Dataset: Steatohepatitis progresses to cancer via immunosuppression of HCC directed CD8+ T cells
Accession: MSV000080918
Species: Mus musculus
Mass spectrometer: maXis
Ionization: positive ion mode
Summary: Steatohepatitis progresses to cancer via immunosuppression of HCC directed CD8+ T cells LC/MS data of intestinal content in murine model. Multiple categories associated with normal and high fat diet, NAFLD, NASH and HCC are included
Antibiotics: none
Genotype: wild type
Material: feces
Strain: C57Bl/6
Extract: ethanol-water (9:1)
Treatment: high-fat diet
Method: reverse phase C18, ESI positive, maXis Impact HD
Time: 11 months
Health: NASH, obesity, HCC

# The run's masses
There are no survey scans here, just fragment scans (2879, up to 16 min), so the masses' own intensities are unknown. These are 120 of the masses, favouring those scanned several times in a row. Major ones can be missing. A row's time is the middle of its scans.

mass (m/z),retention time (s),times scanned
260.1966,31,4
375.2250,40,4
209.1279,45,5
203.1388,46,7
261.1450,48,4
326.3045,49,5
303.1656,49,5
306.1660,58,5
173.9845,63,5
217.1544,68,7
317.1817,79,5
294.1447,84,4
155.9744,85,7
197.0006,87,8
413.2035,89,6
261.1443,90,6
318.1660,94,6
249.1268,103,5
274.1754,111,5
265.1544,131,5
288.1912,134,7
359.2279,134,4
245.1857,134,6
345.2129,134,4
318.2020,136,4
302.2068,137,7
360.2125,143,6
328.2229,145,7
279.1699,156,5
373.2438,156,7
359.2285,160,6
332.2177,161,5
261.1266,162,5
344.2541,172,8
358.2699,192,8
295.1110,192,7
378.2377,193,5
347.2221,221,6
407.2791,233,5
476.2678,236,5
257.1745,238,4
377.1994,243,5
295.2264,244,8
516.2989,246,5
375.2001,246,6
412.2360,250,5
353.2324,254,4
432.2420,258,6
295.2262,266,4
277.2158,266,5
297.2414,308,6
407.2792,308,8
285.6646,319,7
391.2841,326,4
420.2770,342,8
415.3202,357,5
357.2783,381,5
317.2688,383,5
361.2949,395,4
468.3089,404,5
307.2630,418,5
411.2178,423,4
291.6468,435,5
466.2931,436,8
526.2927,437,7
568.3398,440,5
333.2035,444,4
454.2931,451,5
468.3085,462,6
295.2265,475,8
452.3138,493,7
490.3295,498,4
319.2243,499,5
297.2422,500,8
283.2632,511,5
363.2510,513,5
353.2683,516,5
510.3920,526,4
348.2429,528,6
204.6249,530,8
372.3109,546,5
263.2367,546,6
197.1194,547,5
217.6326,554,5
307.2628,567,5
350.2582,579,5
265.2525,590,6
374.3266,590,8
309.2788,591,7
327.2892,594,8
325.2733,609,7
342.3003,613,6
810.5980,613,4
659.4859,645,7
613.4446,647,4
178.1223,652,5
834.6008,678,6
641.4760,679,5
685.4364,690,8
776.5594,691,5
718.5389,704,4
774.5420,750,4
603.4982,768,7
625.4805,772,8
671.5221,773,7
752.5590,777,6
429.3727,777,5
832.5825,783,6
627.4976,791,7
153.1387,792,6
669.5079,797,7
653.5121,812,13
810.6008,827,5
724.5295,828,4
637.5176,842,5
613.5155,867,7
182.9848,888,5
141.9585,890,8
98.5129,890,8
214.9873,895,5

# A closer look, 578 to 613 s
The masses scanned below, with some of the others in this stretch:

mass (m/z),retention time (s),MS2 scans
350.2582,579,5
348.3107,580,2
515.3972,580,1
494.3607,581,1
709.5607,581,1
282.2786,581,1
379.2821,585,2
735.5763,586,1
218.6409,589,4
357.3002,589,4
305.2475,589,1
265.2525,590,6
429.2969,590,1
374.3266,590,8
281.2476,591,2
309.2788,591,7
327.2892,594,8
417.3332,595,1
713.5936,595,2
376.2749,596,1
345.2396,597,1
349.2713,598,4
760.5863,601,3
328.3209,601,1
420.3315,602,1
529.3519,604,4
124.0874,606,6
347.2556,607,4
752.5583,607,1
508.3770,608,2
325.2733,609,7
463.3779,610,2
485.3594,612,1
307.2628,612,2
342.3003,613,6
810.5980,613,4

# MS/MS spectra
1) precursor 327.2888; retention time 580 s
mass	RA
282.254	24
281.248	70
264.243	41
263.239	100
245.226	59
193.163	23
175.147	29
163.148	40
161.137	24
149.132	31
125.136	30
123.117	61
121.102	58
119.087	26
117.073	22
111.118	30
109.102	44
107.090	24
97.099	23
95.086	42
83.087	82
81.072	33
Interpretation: The ion is C20H39O3+. This scan alone may not settle the call.

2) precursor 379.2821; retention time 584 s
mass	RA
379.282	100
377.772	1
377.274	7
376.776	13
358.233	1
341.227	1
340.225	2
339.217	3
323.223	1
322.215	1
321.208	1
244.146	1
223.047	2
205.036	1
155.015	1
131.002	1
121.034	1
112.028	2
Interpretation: Ion formula probably C21H40NaO4+.

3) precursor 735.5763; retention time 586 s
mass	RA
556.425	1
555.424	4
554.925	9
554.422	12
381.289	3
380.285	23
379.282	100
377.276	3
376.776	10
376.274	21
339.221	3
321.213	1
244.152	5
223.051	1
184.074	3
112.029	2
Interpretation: The ion is C42H80NaO8+.
Fragment ions: 379.282 C21H40NaO4+

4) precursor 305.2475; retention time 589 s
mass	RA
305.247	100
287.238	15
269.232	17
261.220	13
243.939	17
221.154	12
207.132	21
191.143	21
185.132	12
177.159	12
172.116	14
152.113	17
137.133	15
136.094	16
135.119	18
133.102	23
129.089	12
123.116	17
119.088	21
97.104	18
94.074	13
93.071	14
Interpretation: The ion is C20H33O2+.

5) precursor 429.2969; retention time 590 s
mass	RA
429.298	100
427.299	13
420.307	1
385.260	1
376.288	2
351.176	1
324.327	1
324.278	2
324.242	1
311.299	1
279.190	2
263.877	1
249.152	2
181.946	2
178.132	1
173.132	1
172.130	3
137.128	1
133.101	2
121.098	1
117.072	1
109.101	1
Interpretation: Ion formula probably C25H42NaO4+. Another ion of the same compound would help confirm this.

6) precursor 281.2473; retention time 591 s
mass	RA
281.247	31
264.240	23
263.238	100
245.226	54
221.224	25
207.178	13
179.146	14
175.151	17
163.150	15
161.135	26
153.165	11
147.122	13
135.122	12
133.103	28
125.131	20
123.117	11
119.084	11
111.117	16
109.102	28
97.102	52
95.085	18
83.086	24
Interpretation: The ion is C18H33O2+. This scan alone may not settle the call.

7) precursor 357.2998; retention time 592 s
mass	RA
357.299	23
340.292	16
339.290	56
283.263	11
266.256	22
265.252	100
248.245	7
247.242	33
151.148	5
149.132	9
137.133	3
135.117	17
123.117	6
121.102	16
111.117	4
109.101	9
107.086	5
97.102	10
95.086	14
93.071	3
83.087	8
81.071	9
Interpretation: MG 18:1, C21H40O4, [M+H]+ (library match).
Fragment ions: 357.299 C21H41O4+ (precursor); 339.290 C21H39O3+; 283.263 C18H35O2+; 265.252 C18H33O+; 247.242 C18H31+; 151.148 C11H19+; 149.132 C11H17+; 137.133 C10H17+; 135.117 C10H15+; 123.117 C9H15+; 121.102 C9H13+; 111.117 C8H15+; 109.101 C8H13+; 107.086 C8H11+; 95.086 C7H11+; 93.071 C7H9+; 83.087 C6H11+

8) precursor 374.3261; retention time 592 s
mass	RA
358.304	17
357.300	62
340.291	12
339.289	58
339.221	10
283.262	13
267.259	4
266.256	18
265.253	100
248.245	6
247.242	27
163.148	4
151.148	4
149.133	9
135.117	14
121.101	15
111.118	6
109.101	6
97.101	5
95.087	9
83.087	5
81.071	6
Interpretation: Comes out with scan 7, and the two masses fit one molecule, C21H40O4, as [M+H]+ there and [M+NH4]+ here. [M+NH4]+ of MG 18:1, C21H40O4.
Fragment ions: 357.300 C21H41O4+; 339.289 C21H39O3+; 283.262 C18H35O2+; 265.253 C18H33O+; 247.242 C18H31+; 163.148 C12H19+; 149.133 C11H17+; 135.117 C10H15+; 121.101 C9H13+; 111.118 C8H15+; 109.101 C8H13+; 97.101 C7H13+

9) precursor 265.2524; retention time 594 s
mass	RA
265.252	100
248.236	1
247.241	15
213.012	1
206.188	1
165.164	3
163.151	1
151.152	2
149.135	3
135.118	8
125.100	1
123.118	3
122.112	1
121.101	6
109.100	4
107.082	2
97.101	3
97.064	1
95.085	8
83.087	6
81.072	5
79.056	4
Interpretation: The ion is C18H33O+. This scan alone may not settle the call.

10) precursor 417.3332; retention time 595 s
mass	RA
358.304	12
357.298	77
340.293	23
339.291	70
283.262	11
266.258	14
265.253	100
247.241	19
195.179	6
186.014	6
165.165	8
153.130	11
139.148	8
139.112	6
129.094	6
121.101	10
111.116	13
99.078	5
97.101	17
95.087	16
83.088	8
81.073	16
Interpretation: Small ions: 139.148 C10H19+, 121.101 C9H13+, 111.116 C8H15+, 97.101 C7H13+. No confident formula. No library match.

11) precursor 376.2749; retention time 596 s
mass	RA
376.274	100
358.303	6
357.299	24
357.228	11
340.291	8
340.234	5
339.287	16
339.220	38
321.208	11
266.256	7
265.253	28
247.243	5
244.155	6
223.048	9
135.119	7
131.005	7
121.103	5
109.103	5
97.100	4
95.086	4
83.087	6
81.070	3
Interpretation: Small ions: 95.086 C7H11+, 81.070 C6H9+. No confident formula. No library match.

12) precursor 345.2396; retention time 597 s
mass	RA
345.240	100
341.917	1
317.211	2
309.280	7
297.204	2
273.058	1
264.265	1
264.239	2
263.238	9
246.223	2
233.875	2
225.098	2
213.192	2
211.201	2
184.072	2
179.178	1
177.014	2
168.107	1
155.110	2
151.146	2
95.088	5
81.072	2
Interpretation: The ion is C20H34NaO3+. Another ion of the same compound would help confirm this.

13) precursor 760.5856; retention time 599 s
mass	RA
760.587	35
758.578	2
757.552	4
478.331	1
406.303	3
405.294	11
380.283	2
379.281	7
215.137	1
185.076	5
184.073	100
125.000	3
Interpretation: Level 3: PC 34:1 | C42H82NO8P | [M+H]+.
Fragment ions: 760.587 C42H83NO8P+ (precursor); 184.073 C5H15NO4P+

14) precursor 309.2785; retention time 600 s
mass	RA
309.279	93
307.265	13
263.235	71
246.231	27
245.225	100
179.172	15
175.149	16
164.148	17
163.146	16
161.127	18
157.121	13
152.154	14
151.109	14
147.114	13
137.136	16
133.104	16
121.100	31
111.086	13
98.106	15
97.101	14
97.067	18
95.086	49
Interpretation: The ion is C20H37O2+.

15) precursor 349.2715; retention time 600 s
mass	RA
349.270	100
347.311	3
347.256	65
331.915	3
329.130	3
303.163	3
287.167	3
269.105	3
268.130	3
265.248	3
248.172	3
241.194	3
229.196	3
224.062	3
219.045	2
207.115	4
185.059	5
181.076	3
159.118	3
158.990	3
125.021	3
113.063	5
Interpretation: The ion is C20H38NaO3+. Another ion of the same compound would help confirm this.

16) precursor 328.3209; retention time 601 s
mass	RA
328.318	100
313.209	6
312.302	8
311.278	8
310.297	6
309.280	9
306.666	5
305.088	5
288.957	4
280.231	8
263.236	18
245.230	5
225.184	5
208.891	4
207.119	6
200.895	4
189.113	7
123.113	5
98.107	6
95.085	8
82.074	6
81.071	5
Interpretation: Small ions: 95.085 C7H11+. No confident formula. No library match.

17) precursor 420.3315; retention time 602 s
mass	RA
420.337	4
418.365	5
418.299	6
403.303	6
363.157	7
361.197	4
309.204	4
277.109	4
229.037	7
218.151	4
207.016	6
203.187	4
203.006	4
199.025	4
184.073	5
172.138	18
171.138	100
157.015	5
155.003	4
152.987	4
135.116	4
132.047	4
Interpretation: Tentatively Triethylene glycol bis(2-ethylhexanoate), CCCCC(CC)C(=O)OCCOCCOCCOC(=O)C(CC)CCCC (C22H42O6, [M+NH4]+).
Fragment ions: 420.337 C22H46NO6+ (precursor); 171.138 C10H19O2+; 135.116 C10H15+
Candidates for C22H42O6 [M+NH4]+, with the chance of each: Triethylene glycol bis(2-ethylhexanoate), CCCCC(CC)C(=O)OCCOCCOCCOC(=O)C(CC)CCCC 52%; 2-[2-(2-octanoyloxyethoxy)ethoxy]ethyl octanoate, CCCCCCCC(=O)OCCOCCOCCOC(=O)CCCCCCC 4%; 2-[2-[2-(2-ethylhexanoyloxy)ethoxy]ethoxy]ethyl octanoate, CCCCCCCC(=O)OCCOCCOCCOC(=O)C(CC)CCCC 3%; not listed 41%

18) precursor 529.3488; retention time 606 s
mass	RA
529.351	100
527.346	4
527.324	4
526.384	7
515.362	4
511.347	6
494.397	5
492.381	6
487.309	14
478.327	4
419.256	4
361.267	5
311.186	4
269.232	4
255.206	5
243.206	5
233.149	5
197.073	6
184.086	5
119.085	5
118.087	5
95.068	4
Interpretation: Ion formula probably C30H50NaO6+. This scan alone may not settle the call.

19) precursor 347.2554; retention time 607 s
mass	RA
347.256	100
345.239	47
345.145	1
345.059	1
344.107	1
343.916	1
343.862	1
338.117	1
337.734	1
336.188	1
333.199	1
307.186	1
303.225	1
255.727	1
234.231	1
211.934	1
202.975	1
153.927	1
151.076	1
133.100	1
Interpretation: Ion formula probably C20H36NaO3+. This scan alone may not settle the call.

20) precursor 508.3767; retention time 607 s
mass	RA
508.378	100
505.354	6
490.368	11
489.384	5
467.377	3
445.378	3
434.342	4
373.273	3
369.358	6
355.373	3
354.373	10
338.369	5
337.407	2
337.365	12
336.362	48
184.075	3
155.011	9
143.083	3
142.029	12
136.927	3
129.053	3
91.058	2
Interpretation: Likely the lipid LPE O-21:1 (C26H54NO6P, [M+H]+).
Fragment ions: 508.378 C26H55NO6P+ (precursor); 490.368 C26H53NO5P+; 434.342 C23H49NO4P+; 354.373 C23H48NO+; 336.362 C23H46N+; 155.011 C3H8O5P+

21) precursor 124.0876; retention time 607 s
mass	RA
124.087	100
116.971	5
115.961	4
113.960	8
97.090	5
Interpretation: Ion formula probably C6H10N3+. This scan alone may not settle the call.

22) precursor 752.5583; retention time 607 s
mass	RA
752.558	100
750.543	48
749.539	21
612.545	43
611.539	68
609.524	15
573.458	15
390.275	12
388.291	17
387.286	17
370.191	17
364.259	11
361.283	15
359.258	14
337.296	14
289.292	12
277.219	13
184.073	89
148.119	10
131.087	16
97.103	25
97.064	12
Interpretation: Ion formula probably C43H79NO7P+.
Fragment ions: 752.558 C43H79NO7P+ (precursor); 611.539 C41H71O3+; 370.191 C19H31O5P+•; 359.258 C23H35O3+; 184.073 C5H15NO4P+; 131.087 C10H11+; 97.064 C6H9O+

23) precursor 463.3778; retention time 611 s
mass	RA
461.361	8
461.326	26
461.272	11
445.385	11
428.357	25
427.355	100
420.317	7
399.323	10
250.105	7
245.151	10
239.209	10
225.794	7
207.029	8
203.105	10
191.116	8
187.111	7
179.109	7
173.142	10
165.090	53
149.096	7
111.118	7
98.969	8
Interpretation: Ion formula probably C29H51O4+.

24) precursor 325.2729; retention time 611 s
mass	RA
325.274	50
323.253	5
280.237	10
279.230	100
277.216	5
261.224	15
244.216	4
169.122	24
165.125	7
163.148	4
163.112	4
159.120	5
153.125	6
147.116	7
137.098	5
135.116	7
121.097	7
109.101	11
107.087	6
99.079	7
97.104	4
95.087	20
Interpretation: Ion formula probably C20H37O3+. This scan alone may not settle the call.

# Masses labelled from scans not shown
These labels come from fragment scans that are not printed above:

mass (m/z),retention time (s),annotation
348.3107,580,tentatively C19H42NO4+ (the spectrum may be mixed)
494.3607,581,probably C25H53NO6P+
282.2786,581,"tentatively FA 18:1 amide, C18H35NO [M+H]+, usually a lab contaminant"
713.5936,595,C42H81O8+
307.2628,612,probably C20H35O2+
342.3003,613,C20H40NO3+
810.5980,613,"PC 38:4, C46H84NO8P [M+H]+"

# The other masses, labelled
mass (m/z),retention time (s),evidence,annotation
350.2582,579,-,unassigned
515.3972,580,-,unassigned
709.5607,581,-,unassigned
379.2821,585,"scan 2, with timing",probably [M+Na]+ of the molecule that gives 357.3002 (putatively MG 18:1)
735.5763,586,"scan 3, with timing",probably [2M+Na]+ of the molecule that gives 357.3002 (putatively MG 18:1)
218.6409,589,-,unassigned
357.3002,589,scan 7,"putatively MG 18:1, C21H40O4 [M+H]+"
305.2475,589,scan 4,probably C20H33O2+
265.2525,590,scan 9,probably C18H33O+
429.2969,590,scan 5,tentatively C25H42NaO4+
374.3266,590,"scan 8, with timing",probably [M+NH4]+ of the molecule that gives 357.3002 (putatively MG 18:1)
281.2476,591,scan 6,probably C18H33O2+
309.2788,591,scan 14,probably C20H37O2+
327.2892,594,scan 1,probably C20H39O3+
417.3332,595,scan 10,unassigned
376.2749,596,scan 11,unassigned
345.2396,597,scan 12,probably C20H34NaO3+
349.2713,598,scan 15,probably C20H38NaO3+
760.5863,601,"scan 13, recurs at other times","PC 34:1, C42H82NO8P [M+H]+ (perhaps background, or a peak's tail)"
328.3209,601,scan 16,unassigned
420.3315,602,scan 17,"tentatively Triethylene glycol bis(2-ethylhexanoate), C22H42O6 [M+NH4]+, usually a lab contaminant"
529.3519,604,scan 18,tentatively C30H50NaO6+
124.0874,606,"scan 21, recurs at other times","tentatively C6H10N3+ (perhaps background, or a peak's tail)"
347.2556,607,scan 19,tentatively C20H36NaO3+
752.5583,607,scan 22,tentatively C43H79NO7P+
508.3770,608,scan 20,"likely LPE O-21:1, C26H54NO6P [M+H]+"
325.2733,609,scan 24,tentatively C20H37O3+
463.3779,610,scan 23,tentatively C29H51O4+
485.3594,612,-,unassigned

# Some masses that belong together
- At 589 s, 4 masses probably come from one molecule, putatively MG 18:1 (C21H40O4): 357.3002 [M+H]+, 379.2821 [M+Na]+, 374.3266 [M+NH4]+ and 735.5763 [2M+Na]+.